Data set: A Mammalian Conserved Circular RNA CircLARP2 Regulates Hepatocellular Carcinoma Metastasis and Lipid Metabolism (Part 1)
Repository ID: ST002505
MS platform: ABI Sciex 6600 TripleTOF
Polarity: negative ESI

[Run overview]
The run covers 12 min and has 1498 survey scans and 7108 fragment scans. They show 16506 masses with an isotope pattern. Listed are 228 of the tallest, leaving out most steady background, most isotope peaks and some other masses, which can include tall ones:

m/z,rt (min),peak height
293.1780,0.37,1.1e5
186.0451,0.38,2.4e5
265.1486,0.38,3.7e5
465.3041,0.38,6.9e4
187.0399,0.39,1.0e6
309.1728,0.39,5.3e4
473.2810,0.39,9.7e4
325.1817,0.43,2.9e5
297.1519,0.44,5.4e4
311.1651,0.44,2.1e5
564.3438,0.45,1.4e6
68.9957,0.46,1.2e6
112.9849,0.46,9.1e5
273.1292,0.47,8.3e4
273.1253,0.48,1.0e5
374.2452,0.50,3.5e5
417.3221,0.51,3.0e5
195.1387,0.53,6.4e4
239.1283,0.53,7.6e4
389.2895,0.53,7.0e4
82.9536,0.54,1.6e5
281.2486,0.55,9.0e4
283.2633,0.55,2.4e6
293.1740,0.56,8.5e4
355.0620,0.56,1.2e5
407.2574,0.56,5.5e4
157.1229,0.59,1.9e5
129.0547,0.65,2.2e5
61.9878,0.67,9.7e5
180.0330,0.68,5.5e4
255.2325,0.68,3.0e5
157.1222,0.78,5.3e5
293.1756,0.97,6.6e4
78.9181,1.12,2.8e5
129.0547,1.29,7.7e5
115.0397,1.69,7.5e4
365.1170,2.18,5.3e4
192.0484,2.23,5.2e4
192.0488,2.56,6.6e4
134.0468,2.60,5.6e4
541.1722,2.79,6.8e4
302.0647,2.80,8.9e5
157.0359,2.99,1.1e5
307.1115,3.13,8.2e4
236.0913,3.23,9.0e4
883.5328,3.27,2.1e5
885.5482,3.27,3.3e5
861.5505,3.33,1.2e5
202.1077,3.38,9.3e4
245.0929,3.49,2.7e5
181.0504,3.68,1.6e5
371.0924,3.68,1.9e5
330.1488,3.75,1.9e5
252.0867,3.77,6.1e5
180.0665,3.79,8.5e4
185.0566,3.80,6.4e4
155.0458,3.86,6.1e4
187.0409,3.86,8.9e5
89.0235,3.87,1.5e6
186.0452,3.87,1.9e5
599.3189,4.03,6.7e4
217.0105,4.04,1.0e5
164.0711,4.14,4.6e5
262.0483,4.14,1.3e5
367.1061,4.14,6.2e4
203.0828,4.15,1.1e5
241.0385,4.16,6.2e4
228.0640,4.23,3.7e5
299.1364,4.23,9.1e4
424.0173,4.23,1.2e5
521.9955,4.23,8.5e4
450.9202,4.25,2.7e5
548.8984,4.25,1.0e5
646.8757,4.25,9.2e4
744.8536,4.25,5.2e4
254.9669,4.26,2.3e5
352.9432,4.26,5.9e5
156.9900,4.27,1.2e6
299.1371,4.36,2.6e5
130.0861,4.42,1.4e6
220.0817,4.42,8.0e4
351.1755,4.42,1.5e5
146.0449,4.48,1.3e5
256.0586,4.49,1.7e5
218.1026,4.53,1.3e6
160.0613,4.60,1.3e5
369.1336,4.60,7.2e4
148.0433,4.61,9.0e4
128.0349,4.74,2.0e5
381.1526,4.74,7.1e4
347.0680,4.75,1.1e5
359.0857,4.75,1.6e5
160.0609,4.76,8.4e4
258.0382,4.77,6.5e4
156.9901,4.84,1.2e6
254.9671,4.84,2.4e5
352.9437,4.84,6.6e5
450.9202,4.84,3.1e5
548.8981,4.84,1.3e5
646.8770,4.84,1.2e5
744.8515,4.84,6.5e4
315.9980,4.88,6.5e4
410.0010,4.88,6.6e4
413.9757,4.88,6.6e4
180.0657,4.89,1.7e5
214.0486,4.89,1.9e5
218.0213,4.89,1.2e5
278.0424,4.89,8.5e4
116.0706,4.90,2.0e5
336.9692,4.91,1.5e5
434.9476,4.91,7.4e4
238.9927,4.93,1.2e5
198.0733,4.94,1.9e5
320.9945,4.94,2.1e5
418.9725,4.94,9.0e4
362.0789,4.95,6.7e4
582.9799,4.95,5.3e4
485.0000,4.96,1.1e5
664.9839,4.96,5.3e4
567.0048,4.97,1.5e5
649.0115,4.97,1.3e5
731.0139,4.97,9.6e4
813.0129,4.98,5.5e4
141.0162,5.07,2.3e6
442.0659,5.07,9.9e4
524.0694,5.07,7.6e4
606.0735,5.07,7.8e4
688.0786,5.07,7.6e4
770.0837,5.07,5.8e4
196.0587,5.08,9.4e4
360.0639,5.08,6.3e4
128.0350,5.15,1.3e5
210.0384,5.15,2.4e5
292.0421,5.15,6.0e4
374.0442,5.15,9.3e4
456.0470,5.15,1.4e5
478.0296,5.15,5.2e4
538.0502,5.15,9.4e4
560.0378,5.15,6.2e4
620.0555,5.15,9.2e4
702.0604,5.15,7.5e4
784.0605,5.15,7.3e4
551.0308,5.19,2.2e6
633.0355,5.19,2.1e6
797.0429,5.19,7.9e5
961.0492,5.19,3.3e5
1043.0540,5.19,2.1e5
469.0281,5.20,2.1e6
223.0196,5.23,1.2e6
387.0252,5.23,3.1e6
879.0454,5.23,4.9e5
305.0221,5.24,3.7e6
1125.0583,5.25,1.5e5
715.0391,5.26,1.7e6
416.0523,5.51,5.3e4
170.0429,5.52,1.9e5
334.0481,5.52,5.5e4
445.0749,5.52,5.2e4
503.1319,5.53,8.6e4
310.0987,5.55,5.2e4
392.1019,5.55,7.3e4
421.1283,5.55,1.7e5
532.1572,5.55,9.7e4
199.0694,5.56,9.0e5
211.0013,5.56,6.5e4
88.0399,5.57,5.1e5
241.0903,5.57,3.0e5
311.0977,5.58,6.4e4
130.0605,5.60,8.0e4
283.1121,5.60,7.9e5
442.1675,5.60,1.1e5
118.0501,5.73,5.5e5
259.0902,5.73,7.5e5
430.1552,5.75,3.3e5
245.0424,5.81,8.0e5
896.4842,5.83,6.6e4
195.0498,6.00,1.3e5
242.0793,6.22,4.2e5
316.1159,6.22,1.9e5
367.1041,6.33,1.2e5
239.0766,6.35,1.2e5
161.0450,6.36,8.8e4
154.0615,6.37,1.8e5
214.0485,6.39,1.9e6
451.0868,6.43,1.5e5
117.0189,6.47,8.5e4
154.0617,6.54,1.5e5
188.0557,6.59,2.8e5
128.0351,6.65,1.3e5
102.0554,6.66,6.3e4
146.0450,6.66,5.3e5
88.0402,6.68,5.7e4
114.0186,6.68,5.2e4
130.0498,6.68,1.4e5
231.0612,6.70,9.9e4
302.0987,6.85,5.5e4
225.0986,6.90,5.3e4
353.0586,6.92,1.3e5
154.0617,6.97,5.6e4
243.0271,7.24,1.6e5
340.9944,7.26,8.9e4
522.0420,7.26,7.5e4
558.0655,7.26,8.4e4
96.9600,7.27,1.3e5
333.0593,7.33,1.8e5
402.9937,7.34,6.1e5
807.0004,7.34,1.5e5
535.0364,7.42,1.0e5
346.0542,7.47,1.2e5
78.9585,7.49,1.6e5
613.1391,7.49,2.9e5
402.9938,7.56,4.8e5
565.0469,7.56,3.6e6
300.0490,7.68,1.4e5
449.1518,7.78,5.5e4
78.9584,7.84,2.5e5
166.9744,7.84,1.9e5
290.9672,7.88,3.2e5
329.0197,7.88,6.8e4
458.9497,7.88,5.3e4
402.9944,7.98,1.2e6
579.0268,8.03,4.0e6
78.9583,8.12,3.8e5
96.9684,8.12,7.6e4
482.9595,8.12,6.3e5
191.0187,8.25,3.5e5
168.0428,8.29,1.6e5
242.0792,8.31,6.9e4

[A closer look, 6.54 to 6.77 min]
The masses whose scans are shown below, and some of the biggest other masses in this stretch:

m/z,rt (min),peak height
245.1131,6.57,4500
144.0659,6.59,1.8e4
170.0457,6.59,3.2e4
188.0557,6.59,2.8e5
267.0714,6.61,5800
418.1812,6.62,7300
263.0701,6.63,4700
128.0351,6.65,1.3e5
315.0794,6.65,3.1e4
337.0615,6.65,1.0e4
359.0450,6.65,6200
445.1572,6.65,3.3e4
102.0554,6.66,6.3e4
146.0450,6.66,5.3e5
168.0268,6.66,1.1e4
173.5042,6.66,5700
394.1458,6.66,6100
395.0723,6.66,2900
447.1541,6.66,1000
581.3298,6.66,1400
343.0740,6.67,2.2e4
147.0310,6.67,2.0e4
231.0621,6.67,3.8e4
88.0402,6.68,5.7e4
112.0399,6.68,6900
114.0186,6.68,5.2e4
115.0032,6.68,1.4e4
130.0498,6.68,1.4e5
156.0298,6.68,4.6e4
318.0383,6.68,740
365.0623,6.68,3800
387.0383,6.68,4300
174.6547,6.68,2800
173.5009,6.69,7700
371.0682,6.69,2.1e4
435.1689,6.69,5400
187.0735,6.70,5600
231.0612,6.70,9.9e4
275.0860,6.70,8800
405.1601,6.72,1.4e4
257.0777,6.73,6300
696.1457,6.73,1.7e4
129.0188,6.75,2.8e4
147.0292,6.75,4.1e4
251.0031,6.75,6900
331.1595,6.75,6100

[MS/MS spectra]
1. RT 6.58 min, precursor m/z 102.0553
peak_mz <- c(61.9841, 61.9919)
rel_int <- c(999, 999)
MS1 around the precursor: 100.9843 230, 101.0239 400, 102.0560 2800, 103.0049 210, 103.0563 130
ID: The ion is C4H8NO2-. Possibly formed in the source. Much of the strong signal is not assigned to this ion.

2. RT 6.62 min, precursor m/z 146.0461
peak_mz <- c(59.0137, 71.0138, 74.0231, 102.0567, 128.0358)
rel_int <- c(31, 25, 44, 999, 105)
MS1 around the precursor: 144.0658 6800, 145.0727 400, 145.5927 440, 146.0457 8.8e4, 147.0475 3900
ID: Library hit: glutamic acid; C5H9NO4; [M-H]-; NC(CCC(=O)O)C(=O)O. (Organic acids and derivatives > Carboxylic acids and derivatives).
Fragment ions:
m/z 59.0137 C2H3O2- acetate or sugar cross-ring ion
m/z 71.0138 C3H3O2- loss of C2H5NO2
m/z 102.0567 C4H8NO2- loss of CO2
m/z 128.0358 C5H6NO3- loss of H2O

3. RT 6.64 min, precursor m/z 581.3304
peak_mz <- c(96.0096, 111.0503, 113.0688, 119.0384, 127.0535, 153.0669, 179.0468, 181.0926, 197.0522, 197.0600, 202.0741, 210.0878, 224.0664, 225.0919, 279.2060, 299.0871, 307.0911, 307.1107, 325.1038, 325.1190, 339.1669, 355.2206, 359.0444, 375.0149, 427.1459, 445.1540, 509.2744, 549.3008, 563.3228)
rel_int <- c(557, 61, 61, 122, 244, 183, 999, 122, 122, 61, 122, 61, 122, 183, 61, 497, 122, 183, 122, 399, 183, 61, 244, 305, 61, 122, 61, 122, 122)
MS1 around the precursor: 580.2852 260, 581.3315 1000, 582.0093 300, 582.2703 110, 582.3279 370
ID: Precursor loses H2O to 563.3228, CH4O to 549.3008. Low-mass fragments fit 96.0096 C4H2NO2-. No confident formula. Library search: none.

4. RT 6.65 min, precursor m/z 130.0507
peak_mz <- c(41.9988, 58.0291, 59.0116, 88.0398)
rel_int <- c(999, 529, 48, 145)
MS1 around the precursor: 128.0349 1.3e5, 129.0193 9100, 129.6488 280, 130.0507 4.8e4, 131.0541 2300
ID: The ion is C5H8NO3-. Confidence 1.00.
Fragment ions:
m/z 41.9988 CNO- loss of C4H8O2
m/z 58.0291 C2H4NO- loss of C3H4O2
m/z 88.0398 C3H6NO2- loss of C2H2O

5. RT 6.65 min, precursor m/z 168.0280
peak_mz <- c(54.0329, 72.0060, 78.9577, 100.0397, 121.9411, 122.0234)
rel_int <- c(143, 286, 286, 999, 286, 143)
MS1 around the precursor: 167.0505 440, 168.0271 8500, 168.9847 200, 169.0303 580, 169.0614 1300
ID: Appears at about the same time as scan 2, and the two masses fit one molecule, C5H9NO4, as [M-H]- there and [M+Na-2H]- here. That would make the ion C5H7NNaO4-.
Fragment ions:
m/z 54.0329 CH5NNa- loss of C4H2O4
m/z 100.0397 C4H6NO2- loss of CHNaO2
m/z 122.0234 C4H5NNaO2- loss of CH2O2

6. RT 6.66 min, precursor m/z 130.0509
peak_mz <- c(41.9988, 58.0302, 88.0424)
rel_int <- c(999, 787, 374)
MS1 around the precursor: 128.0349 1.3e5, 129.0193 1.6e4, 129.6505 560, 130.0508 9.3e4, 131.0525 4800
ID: The ion is C5H8NO3-. Confidence 1.00. Class: Carboxylic acids and derivatives.
Fragment ions:
m/z 41.9988 CNO- loss of C4H8O2
m/z 58.0302 C2H4NO- loss of C3H4O2

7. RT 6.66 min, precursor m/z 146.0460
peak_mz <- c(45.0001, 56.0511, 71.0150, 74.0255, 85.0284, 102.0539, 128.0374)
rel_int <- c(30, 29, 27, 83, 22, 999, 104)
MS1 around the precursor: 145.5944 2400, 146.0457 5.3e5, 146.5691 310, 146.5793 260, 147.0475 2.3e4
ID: The ion is C5H8NO4-. This scan alone may not settle the call.

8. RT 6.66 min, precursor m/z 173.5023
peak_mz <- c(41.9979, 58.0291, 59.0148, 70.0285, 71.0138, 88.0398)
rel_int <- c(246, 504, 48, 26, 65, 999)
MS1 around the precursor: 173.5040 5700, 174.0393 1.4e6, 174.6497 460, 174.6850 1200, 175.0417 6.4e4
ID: No confident formula. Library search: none. The spectrum may be mixed.

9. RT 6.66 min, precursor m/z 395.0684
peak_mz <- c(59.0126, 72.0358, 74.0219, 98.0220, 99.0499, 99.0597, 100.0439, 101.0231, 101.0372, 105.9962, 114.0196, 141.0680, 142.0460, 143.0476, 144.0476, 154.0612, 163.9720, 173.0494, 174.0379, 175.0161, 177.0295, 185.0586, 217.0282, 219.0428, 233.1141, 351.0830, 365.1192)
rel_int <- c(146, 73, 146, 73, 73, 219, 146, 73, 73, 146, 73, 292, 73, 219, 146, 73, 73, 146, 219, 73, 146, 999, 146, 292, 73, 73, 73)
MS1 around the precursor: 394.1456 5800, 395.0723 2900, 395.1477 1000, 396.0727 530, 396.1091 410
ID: Low-mass fragments fit 114.0196 C4H4NO3-, 59.0126 C2H3O2-. No confident formula. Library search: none.

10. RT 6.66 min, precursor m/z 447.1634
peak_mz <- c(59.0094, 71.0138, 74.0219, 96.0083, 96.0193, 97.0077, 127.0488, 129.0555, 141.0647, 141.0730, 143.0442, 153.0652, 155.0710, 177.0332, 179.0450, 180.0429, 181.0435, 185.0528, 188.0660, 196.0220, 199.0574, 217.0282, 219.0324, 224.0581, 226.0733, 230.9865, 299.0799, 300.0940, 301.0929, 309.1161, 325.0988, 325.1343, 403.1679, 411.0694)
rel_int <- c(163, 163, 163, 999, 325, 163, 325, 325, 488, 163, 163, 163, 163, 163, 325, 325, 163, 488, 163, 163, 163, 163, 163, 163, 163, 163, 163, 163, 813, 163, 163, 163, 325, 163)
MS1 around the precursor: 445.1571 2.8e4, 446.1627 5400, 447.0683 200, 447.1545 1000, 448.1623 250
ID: Low-mass fragments fit 96.0193 C3H2N3O-, 71.0138 C3H3O2-. No confident formula. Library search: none.

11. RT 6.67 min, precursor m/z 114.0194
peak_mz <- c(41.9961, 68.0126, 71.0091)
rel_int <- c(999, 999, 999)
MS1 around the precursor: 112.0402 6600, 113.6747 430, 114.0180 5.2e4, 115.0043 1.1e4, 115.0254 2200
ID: Best ion formula, uncertain: C4H4NO3-. Much of the strong signal is not assigned to this ion.

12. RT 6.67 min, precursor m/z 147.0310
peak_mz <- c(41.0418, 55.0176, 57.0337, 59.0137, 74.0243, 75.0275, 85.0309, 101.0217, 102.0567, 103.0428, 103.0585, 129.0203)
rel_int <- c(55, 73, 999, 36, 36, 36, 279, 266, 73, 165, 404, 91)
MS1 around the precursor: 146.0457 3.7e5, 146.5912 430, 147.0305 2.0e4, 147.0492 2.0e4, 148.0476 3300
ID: The ion is C5H7O5-. The spectrum may be mixed.

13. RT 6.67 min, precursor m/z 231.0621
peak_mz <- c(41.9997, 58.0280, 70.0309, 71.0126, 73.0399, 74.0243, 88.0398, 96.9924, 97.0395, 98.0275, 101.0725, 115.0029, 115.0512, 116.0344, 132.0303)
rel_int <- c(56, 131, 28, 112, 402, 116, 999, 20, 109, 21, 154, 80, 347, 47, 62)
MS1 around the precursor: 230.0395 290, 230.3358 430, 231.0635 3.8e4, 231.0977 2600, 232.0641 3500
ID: [M-H]- of C8H12N2O6; probably 2-[(2-acetamidoacetyl)amino]butanedioic acid, CC(=O)NCC(=O)NC(CC(=O)O)C(=O)O or a near isomer. Confidence 0.74. Class: Carboxylic acids and derivatives.
Fragment ions:
m/z 41.9997 CNO- loss of C7H11NO5
m/z 71.0126 C3H3O2- loss of C5H8N2O4
m/z 73.0399 C2H5N2O- loss of C6H6O5
m/z 74.0243 C2H4NO2- loss of C6H7NO4
m/z 88.0398 C3H6NO2- loss of C5H5NO4
m/z 97.0395 C4H5N2O- loss of C4H6O5
m/z 101.0725 C4H9N2O- loss of C4H2O5
m/z 115.0029 C4H3O4- loss of C4H8N2O2
m/z 115.0512 C4H7N2O2- loss of C4H4O4
m/z 116.0344 C4H6NO3- loss of C4H5NO3
m/z 132.0303 C4H6NO4- loss of C4H5NO2

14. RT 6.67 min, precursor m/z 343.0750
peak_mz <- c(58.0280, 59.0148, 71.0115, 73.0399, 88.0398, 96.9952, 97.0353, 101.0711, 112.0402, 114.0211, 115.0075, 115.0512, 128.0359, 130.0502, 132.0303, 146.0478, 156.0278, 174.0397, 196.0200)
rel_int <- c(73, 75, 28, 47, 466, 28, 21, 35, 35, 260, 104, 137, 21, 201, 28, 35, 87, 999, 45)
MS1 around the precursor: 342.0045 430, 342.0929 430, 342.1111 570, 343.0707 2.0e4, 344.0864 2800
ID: Best ion formula, uncertain: C11H16N2NaO9-. This ion alone may not settle the call. Confidence 0.71.
Fragment ions:
m/z 59.0148 C2H3O2-
m/z 73.0399 C2H5N2O-
m/z 88.0398 C3H6NO2-
m/z 114.0211 C4H4NO3-
m/z 115.0512 C4H7N2O2-
m/z 130.0502 C5H8NO3-
m/z 156.0278 C4H7NNaO4- loss of C7H9NO5

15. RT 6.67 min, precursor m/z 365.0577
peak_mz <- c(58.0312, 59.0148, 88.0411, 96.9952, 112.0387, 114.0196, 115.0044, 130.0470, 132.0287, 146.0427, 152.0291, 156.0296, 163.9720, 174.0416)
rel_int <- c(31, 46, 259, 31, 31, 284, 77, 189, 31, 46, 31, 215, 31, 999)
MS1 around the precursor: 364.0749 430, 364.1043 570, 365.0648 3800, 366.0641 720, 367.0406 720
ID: Low-mass fragments fit 115.0044 C4H3O4-, 114.0196 C4H4NO3-, 88.0411 C3H6NO2-. No confident formula. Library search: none.

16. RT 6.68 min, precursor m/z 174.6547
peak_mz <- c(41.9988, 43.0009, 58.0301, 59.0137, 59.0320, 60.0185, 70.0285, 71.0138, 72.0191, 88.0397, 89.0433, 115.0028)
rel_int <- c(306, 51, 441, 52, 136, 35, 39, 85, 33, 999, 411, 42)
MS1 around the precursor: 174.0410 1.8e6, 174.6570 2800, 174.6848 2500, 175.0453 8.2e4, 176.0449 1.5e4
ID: No confident formula. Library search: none. The spectrum may be mixed.

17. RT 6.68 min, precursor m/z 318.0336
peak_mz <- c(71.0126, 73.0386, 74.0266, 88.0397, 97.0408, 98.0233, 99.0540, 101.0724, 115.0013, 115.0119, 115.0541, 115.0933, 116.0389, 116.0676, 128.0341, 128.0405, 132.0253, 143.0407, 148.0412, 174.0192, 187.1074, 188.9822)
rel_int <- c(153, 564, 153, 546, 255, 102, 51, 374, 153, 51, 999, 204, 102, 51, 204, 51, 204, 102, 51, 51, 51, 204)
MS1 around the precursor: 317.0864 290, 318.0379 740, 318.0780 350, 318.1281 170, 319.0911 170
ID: Low-mass fragments fit 101.0724 C4H9N2O-, 97.0408 C4H5N2O-, 88.0397 C3H6NO2-, 71.0126 C3H3O2-. Candidate ion formulas, none certain: C9H12N5O4S2- 0.15. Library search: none.

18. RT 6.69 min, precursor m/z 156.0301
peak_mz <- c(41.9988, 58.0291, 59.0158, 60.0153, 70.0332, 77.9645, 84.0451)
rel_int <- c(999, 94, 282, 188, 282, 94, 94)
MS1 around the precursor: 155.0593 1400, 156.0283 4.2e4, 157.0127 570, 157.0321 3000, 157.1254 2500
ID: C6H6NO4-; most likely C6H7NO4 as [M-H]-. No structure assigned. Confidence 0.83.
Chance of each structure for C6H7NO4 [M-H]-:
CC(=O)NC(=O)C=CC(=O)O (in silico) 0.06
N-(2,5-dioxooxolan-3-yl)acetamide, CC(=O)NC1CC(=O)OC1=O 0.05
CC(=O)N1C(=O)CC1C(=O)O (in silico) 0.05
none of these 0.84
Fragment ions:
m/z 41.9988 CNO- loss of C5H6O3
m/z 58.0291 C2H4NO- loss of C4H2O3
m/z 84.0451 C4H6NO- loss of C2O3

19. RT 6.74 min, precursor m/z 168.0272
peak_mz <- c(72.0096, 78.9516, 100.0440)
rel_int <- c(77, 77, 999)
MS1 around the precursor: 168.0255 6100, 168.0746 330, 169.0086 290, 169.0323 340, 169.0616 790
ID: Appears at about the same time as scan 2, and together they fit one molecule, C5H9NO4, as [M-H]- there and [M+Na-2H]- here. The ion is then C5H7NNaO4-.

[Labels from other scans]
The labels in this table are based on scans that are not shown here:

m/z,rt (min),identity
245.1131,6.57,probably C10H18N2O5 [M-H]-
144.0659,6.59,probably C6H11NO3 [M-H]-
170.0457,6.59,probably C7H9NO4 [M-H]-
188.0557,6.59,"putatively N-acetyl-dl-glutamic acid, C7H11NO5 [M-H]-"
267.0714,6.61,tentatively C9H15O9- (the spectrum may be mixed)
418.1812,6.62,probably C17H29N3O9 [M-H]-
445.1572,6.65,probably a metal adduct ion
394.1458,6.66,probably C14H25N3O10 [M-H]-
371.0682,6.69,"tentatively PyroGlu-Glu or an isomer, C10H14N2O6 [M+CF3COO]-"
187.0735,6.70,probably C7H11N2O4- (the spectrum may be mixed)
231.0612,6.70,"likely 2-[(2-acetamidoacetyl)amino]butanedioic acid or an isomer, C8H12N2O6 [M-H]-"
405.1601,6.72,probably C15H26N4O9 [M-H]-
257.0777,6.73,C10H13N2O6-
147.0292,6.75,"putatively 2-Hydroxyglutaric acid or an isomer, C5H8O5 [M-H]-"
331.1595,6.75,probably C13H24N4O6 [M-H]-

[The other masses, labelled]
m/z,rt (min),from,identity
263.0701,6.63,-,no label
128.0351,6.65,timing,probably [M-H-H2O]- of the molecule that gives 146.0450 (putatively glutamic acid)
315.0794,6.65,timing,probably [2M+Na-2H]- of the molecule that gives 146.0450 (putatively glutamic acid)
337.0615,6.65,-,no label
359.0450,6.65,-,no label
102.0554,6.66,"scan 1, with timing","C4H8NO2-, probably an in-source fragment of the molecule that gives 146.0450 (putatively glutamic acid)"
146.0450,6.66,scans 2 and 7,"putatively glutamic acid, C5H9NO4 [M-H]-"
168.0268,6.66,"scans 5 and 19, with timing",probably [M+Na-2H]- of the molecule that gives 146.0450 (putatively glutamic acid)
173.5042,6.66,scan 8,no label
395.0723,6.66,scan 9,no label
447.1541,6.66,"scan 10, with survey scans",probably an isotope peak of 445.1572
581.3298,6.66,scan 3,no label
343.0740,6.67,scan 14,tentatively C11H16N2NaO9-
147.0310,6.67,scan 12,probably C5H7O5- (the spectrum may be mixed)
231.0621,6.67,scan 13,"likely 2-[(2-acetamidoacetyl)amino]butanedioic acid or an isomer, C8H12N2O6 [M-H]-"
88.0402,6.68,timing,probably an in-source fragment of the molecule that gives 130.0498 (C5H8NO3-)
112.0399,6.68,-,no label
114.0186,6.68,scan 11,tentatively C4H4NO3- (the spectrum may be mixed)
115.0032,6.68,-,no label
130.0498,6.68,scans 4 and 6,C5H8NO3-
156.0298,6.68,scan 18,probably C6H7NO4 [M-H]-
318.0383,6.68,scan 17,no label
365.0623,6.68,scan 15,no label
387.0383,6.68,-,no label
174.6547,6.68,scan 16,no label
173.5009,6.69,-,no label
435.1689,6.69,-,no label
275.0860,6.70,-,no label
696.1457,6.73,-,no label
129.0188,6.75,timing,probably [M-H-H2O]- of the molecule that gives 147.0292 (putatively 2-Hydroxyglutaric acid or an isomer)
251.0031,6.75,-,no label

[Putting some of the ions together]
- At 6.66 min, 5 masses probably come from one molecule, putatively glutamic acid (C5H9NO4): 146.0450 [M-H]-, 168.0268 [M+Na-2H]-, 128.0351 [M-H-H2O]-, 315.0794 [2M+Na-2H]- and 102.0554 fragment.
- At 6.75 min, 2 masses probably come from one molecule, putatively 2-Hydroxyglutaric acid or an isomer (C5H8O5): 147.0292 [M-H]- and 129.0188 [M-H-H2O]-.